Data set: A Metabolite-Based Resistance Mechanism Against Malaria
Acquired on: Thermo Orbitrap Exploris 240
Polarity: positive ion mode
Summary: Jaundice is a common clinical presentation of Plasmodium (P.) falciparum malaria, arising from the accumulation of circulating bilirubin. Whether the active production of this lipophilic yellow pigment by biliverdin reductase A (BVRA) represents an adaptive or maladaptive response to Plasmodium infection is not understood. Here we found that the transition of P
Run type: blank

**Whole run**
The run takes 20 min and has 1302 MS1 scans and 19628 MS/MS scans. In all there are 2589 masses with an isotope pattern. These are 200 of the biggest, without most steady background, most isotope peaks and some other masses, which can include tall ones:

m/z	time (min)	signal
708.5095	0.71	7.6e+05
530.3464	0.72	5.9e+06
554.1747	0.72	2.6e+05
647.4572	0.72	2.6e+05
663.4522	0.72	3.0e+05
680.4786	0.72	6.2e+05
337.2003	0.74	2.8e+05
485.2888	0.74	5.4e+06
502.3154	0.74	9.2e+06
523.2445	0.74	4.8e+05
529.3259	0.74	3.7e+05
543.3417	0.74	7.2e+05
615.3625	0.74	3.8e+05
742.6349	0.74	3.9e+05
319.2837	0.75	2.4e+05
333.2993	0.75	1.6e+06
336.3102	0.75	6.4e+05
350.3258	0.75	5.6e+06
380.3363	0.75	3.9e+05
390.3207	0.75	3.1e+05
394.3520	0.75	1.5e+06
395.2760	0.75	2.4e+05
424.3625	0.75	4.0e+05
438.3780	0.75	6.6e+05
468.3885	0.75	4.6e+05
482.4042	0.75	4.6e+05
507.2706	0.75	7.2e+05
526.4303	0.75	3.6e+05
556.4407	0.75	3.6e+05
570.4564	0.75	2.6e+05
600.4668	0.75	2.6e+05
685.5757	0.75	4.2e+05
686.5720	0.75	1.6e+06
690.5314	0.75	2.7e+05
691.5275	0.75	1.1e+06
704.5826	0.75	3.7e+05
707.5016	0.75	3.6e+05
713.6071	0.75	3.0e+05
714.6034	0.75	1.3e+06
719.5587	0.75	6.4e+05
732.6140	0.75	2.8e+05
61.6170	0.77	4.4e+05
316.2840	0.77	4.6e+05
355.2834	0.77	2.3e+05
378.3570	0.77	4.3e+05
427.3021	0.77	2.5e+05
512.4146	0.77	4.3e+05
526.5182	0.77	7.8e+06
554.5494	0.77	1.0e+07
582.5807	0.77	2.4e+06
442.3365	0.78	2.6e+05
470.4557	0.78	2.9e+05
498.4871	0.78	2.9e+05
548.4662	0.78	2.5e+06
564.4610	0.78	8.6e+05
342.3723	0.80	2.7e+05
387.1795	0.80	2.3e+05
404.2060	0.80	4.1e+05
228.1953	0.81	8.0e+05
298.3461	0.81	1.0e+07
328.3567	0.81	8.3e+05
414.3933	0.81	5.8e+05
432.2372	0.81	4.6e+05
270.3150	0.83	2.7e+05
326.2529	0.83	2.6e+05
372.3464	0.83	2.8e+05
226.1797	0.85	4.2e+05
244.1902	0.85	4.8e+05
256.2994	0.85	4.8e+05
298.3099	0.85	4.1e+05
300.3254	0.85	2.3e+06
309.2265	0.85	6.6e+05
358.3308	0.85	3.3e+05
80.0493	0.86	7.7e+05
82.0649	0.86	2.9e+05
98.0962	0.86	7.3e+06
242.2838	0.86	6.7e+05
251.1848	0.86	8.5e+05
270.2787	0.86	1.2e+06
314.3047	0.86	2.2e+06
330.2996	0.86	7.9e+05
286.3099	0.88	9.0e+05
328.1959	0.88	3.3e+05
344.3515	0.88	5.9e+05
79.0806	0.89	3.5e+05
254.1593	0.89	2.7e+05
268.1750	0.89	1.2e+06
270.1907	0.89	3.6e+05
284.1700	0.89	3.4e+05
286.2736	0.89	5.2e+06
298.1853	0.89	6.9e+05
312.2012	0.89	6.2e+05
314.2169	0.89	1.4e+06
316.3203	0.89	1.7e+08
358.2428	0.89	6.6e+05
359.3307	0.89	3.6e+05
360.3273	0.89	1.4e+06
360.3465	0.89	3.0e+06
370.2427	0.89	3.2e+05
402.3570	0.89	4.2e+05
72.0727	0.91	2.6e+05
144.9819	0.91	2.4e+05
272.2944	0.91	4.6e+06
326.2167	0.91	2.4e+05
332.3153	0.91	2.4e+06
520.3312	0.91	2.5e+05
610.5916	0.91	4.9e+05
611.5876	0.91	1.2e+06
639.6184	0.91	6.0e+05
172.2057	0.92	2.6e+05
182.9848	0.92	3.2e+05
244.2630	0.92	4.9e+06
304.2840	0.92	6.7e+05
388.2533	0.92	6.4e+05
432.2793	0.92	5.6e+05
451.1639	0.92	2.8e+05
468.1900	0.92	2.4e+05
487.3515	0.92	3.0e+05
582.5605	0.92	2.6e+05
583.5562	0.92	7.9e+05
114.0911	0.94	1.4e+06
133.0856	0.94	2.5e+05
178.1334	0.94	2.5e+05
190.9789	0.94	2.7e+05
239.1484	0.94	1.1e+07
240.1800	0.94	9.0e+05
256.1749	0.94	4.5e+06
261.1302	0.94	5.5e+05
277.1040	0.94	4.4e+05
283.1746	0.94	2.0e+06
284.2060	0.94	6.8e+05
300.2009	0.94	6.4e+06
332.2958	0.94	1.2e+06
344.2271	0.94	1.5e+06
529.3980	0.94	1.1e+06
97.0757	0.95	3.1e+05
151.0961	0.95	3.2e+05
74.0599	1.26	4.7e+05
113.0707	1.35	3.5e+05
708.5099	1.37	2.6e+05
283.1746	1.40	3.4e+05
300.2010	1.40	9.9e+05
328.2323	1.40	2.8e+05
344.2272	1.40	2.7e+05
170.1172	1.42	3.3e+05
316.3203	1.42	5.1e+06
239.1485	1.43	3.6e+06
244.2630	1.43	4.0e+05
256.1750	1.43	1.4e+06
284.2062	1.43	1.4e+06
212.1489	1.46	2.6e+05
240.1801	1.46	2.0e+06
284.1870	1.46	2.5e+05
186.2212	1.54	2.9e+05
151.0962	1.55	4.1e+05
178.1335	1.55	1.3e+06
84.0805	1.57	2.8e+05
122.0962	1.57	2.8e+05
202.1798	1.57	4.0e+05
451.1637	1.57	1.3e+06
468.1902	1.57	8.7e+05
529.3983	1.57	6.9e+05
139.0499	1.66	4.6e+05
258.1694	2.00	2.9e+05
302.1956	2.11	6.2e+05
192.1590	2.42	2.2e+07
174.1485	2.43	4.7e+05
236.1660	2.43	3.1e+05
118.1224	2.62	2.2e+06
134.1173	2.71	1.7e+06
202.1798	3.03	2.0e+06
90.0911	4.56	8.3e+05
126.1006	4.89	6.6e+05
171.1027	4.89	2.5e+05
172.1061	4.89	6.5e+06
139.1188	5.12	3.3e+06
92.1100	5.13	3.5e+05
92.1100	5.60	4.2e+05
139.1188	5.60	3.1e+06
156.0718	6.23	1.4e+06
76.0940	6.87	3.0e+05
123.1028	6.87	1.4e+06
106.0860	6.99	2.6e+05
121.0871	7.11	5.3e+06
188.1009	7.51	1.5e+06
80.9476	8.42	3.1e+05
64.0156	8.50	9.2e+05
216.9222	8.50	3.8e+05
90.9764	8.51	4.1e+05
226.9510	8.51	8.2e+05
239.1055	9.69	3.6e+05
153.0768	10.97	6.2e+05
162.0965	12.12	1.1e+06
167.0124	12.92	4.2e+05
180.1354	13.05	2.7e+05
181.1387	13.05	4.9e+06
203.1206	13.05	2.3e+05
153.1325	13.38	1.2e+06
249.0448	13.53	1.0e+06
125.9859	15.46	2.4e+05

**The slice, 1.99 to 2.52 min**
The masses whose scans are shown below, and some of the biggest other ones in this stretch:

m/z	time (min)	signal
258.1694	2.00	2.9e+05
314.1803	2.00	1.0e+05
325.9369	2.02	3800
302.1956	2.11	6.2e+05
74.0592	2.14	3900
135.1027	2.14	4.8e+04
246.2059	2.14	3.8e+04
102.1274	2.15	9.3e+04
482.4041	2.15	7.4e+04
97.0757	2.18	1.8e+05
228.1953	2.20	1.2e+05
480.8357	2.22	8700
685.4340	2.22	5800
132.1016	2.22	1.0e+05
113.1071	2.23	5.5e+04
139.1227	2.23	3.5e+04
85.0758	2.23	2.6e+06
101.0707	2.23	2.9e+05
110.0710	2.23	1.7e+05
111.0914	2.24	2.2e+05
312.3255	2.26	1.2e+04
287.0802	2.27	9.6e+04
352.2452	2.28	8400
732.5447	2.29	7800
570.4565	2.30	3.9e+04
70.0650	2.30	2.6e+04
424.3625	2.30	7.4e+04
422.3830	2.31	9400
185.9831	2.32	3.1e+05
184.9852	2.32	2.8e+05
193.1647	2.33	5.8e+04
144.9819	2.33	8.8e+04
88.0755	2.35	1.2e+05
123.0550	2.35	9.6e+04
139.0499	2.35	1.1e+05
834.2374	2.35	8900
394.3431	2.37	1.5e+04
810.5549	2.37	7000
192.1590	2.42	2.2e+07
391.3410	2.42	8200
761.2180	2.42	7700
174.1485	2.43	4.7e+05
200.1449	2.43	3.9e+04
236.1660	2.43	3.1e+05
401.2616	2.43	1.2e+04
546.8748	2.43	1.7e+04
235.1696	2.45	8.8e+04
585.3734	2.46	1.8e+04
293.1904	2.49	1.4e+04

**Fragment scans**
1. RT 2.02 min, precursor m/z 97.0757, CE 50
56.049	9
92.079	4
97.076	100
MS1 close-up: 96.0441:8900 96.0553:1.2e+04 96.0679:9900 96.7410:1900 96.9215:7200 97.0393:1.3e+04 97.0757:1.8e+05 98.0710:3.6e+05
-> Ion formula C5H9N2+; adduct and structure open. This scan alone may not settle the call.
Assigned peaks: m/z 97.076 precursor; m/z 56.049 C3H6N+

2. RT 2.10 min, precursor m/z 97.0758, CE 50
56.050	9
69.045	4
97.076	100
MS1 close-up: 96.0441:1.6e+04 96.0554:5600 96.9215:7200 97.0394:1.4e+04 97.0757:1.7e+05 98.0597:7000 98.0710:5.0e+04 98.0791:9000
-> Ion formula C5H9N2+; adduct and structure open.
Assigned peaks: m/z 97.076 precursor; m/z 69.045 C3H5N2+; m/z 56.050 C3H6N+

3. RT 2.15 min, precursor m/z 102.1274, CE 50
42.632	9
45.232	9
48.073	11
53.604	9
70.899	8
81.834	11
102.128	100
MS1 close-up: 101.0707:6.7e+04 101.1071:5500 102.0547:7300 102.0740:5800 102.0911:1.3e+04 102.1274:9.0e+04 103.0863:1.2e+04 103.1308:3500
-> Ion formula C6H16N+; adduct and structure open. This scan alone may not settle the call.

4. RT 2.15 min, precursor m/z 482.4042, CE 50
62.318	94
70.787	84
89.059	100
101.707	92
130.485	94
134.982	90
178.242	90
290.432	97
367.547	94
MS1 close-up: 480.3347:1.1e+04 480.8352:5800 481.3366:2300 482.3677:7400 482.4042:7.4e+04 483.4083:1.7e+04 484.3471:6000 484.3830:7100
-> Best ion formula, uncertain: C25H56NO7+. This scan alone may not settle the call. Some main peaks are unassigned, so the spectrum may be mixed.

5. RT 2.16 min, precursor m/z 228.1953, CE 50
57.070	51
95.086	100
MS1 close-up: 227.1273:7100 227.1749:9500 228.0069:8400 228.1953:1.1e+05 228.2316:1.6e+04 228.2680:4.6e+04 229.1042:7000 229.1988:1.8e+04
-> Ion formula C13H26NO2+; adduct and structure open. This scan alone may not settle the call.
Assigned peaks: m/z 95.086 C7H11+; m/z 57.070 C4H9+

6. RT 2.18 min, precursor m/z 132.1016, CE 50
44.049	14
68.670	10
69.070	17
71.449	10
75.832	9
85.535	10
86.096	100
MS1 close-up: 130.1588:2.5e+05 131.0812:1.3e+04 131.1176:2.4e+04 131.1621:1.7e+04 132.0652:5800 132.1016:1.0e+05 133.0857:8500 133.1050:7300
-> [M+H]+ of C6H13NO2; probably Leucine, CC(C)CC(N)C(=O)O or a near isomer. Class: Carboxylic acids and derivatives.
Assigned peaks: m/z 86.096 C5H12N+; m/z 69.070 C5H9+; m/z 44.049 C2H6N+

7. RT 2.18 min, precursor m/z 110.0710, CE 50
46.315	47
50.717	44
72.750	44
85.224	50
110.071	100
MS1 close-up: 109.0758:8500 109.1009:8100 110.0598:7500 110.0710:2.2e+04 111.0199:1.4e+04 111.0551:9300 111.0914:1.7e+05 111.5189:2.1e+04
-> Ion formula C5H8N3+; adduct and structure open. This scan alone may not settle the call. Some main peaks are unassigned, so the spectrum may be mixed.

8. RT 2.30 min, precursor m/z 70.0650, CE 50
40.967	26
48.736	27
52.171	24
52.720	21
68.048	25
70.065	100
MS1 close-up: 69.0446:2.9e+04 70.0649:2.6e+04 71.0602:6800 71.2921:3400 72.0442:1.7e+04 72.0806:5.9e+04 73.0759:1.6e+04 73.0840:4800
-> Ion formula C4H8N+; adduct and structure open. This ion alone may not settle the call. Some main peaks are unassigned, so the spectrum may be mixed.

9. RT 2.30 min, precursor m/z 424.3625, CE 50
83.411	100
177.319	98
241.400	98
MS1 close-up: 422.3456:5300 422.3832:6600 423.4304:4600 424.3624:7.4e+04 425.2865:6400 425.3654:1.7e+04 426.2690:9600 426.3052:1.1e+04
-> Best ion formula, uncertain: C22H50NO6+. This scan alone may not settle the call. Some main peaks are unassigned, so the spectrum may be mixed.

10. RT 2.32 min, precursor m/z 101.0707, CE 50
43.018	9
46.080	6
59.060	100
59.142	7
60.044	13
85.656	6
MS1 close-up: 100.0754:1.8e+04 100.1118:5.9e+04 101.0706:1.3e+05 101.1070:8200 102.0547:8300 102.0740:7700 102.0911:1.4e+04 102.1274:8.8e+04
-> Ion C4H9N2O+, likely [M+H]+ of C4H8N2O; structure open.
Assigned peaks: m/z 60.044 C2H6NO+; m/z 59.060 C2H7N2+; m/z 43.018 C2H3O+

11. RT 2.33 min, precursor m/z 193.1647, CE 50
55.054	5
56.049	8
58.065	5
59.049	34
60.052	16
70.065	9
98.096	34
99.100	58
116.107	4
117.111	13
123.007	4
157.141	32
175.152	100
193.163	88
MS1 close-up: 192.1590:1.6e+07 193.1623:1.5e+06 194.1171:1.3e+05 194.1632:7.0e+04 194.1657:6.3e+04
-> No confident match or formula.

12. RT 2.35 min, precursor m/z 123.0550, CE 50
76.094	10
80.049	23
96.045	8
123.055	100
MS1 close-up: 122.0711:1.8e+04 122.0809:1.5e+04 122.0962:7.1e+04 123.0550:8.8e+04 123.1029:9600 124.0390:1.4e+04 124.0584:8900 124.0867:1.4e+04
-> Ion C6H7N2O+, likely [M+H]+ of C6H6N2O; structure open.
Assigned peaks: m/z 123.055 precursor; m/z 96.045 C5H6NO+; m/z 80.049 C5H6N+
Structure candidates for C6H6N2O [M+H]+, most likely first: Nicotinamide, NC(=O)c1cccnc1 0.32; Isonicotinamide, NC(=O)c1ccncc1 0.15; not listed 0.53

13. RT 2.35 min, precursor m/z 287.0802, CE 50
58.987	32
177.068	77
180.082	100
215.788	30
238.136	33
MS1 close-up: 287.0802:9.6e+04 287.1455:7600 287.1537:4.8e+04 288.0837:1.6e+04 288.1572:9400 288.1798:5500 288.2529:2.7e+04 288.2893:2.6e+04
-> Best ion formula, uncertain: C9H21O6P2+. This scan alone may not settle the call.

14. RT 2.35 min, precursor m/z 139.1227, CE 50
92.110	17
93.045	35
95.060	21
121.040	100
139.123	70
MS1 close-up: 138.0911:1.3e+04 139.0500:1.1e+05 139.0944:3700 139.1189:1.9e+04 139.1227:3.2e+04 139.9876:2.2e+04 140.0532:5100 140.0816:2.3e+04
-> Ion formula C8H15N2+; adduct and structure open. This ion alone may not settle the call. The spectrum may be mixed.

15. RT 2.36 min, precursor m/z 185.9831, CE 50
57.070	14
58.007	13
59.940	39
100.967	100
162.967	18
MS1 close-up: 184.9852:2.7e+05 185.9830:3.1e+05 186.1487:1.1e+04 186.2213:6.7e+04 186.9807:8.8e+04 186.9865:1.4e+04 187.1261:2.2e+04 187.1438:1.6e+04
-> Likely inorganic or metal-containing ion.

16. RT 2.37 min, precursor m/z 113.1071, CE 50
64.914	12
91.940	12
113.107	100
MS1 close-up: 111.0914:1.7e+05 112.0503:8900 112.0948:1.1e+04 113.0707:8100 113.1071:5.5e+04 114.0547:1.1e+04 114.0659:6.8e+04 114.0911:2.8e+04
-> Ion formula C6H13N2+; adduct and structure open. This scan alone may not settle the call.

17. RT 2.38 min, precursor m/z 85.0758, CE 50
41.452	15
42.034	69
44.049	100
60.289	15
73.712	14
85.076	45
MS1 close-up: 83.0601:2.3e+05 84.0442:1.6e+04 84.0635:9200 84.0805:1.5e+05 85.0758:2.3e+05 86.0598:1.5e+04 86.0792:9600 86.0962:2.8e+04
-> Ion formula C4H9N2+; adduct and structure open.
Assigned peaks: m/z 85.076 precursor; m/z 44.049 C2H6N+; m/z 42.034 C2H4N+

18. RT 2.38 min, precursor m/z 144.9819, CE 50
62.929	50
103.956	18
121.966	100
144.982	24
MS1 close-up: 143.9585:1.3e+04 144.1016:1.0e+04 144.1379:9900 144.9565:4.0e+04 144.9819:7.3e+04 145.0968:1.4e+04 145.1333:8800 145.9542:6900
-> Likely inorganic or metal-containing ion.

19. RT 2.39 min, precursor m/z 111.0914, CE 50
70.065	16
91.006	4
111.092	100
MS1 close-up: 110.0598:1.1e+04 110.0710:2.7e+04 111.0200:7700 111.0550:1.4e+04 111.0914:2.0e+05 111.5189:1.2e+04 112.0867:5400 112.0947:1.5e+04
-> Ion formula C6H11N2+; adduct and structure open. This scan alone may not settle the call.
Assigned peaks: m/z 111.092 precursor; m/z 70.065 C4H8N+

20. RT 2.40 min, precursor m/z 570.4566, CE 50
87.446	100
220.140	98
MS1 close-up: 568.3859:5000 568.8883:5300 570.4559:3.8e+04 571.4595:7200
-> Best ion formula, uncertain: C29H64NO9+. This scan alone may not settle the call. Some main peaks are unassigned, so the spectrum may be mixed.

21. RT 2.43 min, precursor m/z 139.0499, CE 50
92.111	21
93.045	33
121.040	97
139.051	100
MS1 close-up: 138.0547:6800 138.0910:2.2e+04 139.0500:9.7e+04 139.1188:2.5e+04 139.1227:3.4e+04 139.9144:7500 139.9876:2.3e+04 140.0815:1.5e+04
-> Ion C6H7N2O2+, likely [M+H]+ of C6H6N2O2; structure open.
Assigned peaks: m/z 139.051 precursor; m/z 121.040 C6H5N2O+; m/z 93.045 C5H5N2+
Structure candidates for C6H6N2O2 [M+H]+, most likely first: Nicoxamat, O=C(NO)c1cccnc1 0.25; 2-aminonicotinic acid, Nc1ncccc1C(=O)O 0.14; Urocanic acid, O=C(O)C=Cc1cnc[nH]1 0.14; not listed 0.47

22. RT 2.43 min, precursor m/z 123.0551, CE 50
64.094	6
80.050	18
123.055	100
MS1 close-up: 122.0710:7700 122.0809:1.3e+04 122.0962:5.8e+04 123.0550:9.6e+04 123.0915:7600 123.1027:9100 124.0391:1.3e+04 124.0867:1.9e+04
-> [M+H]+ of C6H6N2O; best candidate, uncertain: Nicotinamide, NC(=O)c1cccnc1. This scan alone may not settle the call.
Assigned peaks: m/z 123.055 precursor; m/z 80.050 C5H6N+
Structure candidates for C6H6N2O [M+H]+, most likely first: Nicotinamide, NC(=O)c1cccnc1 0.53; Isonicotinamide, NC(=O)c1ccncc1 0.09; not listed 0.38

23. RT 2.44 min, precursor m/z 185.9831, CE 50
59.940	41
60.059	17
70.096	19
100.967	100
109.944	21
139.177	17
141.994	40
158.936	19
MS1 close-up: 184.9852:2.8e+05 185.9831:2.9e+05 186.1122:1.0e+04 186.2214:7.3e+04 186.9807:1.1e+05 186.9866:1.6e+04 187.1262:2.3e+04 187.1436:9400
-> Likely inorganic or metal-containing ion. This scan alone may not settle the call.

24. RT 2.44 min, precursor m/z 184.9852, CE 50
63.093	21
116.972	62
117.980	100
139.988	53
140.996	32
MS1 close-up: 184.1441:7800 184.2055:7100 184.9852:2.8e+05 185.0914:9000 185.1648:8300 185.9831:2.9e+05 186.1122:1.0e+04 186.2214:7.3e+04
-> Likely inorganic or metal-containing ion.

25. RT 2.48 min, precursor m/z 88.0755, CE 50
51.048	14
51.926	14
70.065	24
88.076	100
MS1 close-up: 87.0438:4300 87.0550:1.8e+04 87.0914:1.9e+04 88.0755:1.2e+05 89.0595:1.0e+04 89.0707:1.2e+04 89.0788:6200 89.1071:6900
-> Ion C4H10NO+, likely [M+H]+ of C4H9NO; structure open.

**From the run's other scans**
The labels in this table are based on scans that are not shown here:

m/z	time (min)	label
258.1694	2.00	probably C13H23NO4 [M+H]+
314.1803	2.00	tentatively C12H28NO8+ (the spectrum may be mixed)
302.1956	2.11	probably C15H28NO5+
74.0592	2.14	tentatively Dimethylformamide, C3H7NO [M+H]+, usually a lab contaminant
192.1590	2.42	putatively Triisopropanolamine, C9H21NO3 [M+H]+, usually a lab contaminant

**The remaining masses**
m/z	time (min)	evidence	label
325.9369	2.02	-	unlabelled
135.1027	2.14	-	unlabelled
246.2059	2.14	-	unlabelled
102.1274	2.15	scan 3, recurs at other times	probably C6H16N+ (perhaps background, or a peak's tail)
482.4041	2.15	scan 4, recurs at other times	tentatively C25H56NO7+ (the spectrum may be mixed) (perhaps background, or a peak's tail)
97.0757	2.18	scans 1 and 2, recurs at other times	probably C5H9N2+ (perhaps background, or a peak's tail)
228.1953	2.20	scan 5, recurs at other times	probably C13H26NO2+ (perhaps background, or a peak's tail)
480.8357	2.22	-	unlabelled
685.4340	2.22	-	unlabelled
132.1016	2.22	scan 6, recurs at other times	likely Leucine or an isomer, C6H13NO2 [M+H]+ (perhaps background, or a peak's tail)
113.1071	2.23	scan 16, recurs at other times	probably C6H13N2+ (perhaps background, or a peak's tail)
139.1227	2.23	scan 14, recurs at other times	probably C8H15N2+ (the spectrum may be mixed) (perhaps background, or a peak's tail)
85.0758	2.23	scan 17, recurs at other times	C4H9N2+ (perhaps background, or a peak's tail)
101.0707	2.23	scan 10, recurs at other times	probably C4H8N2O [M+H]+ (perhaps background, or a peak's tail)
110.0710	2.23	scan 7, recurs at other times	probably C5H8N3+ (the spectrum may be mixed) (perhaps background, or a peak's tail)
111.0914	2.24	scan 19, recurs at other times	probably C6H11N2+ (perhaps background, or a peak's tail)
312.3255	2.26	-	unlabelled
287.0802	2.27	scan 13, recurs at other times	tentatively C9H21O6P2+ (perhaps background, or a peak's tail)
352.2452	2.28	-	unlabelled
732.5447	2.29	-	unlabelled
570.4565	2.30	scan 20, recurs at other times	tentatively C29H64NO9+ (the spectrum may be mixed) (perhaps background, or a peak's tail)
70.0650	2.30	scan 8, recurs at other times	probably C4H8N+ (the spectrum may be mixed) (perhaps background, or a peak's tail)
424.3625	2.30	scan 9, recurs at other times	tentatively C22H50NO6+ (the spectrum may be mixed) (perhaps background, or a peak's tail)
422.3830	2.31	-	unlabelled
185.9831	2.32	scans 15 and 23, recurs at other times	probably an inorganic or metal-containing ion (perhaps background, or a peak's tail)
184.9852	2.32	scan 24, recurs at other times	probably an inorganic or metal-containing ion (perhaps background, or a peak's tail)
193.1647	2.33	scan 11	unlabelled
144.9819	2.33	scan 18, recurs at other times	probably an inorganic or metal-containing ion (perhaps background, or a peak's tail)
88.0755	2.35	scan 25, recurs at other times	probably C4H9NO [M+H]+ (perhaps background, or a peak's tail)
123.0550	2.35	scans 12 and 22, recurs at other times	tentatively Nicotinamide, C6H6N2O [M+H]+ (perhaps background, or a peak's tail)
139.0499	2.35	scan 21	probably C6H6N2O2 [M+H]+
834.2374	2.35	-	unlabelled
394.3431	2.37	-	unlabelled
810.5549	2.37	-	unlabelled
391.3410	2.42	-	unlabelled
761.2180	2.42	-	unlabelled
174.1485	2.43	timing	probably [M+H-H2O]+ of the molecule that gives 192.1590 (putatively Triisopropanolamine), usually a lab contaminant
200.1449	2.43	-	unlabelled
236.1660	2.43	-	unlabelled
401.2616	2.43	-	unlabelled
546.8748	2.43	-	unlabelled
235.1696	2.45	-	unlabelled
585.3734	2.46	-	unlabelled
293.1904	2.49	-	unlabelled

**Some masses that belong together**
- At 2.42 min, 2 masses probably come from one molecule, putatively Triisopropanolamine (C9H21NO3), usually a lab contaminant: 192.1590 [M+H]+ and 174.1485 [M+H-H2O]+.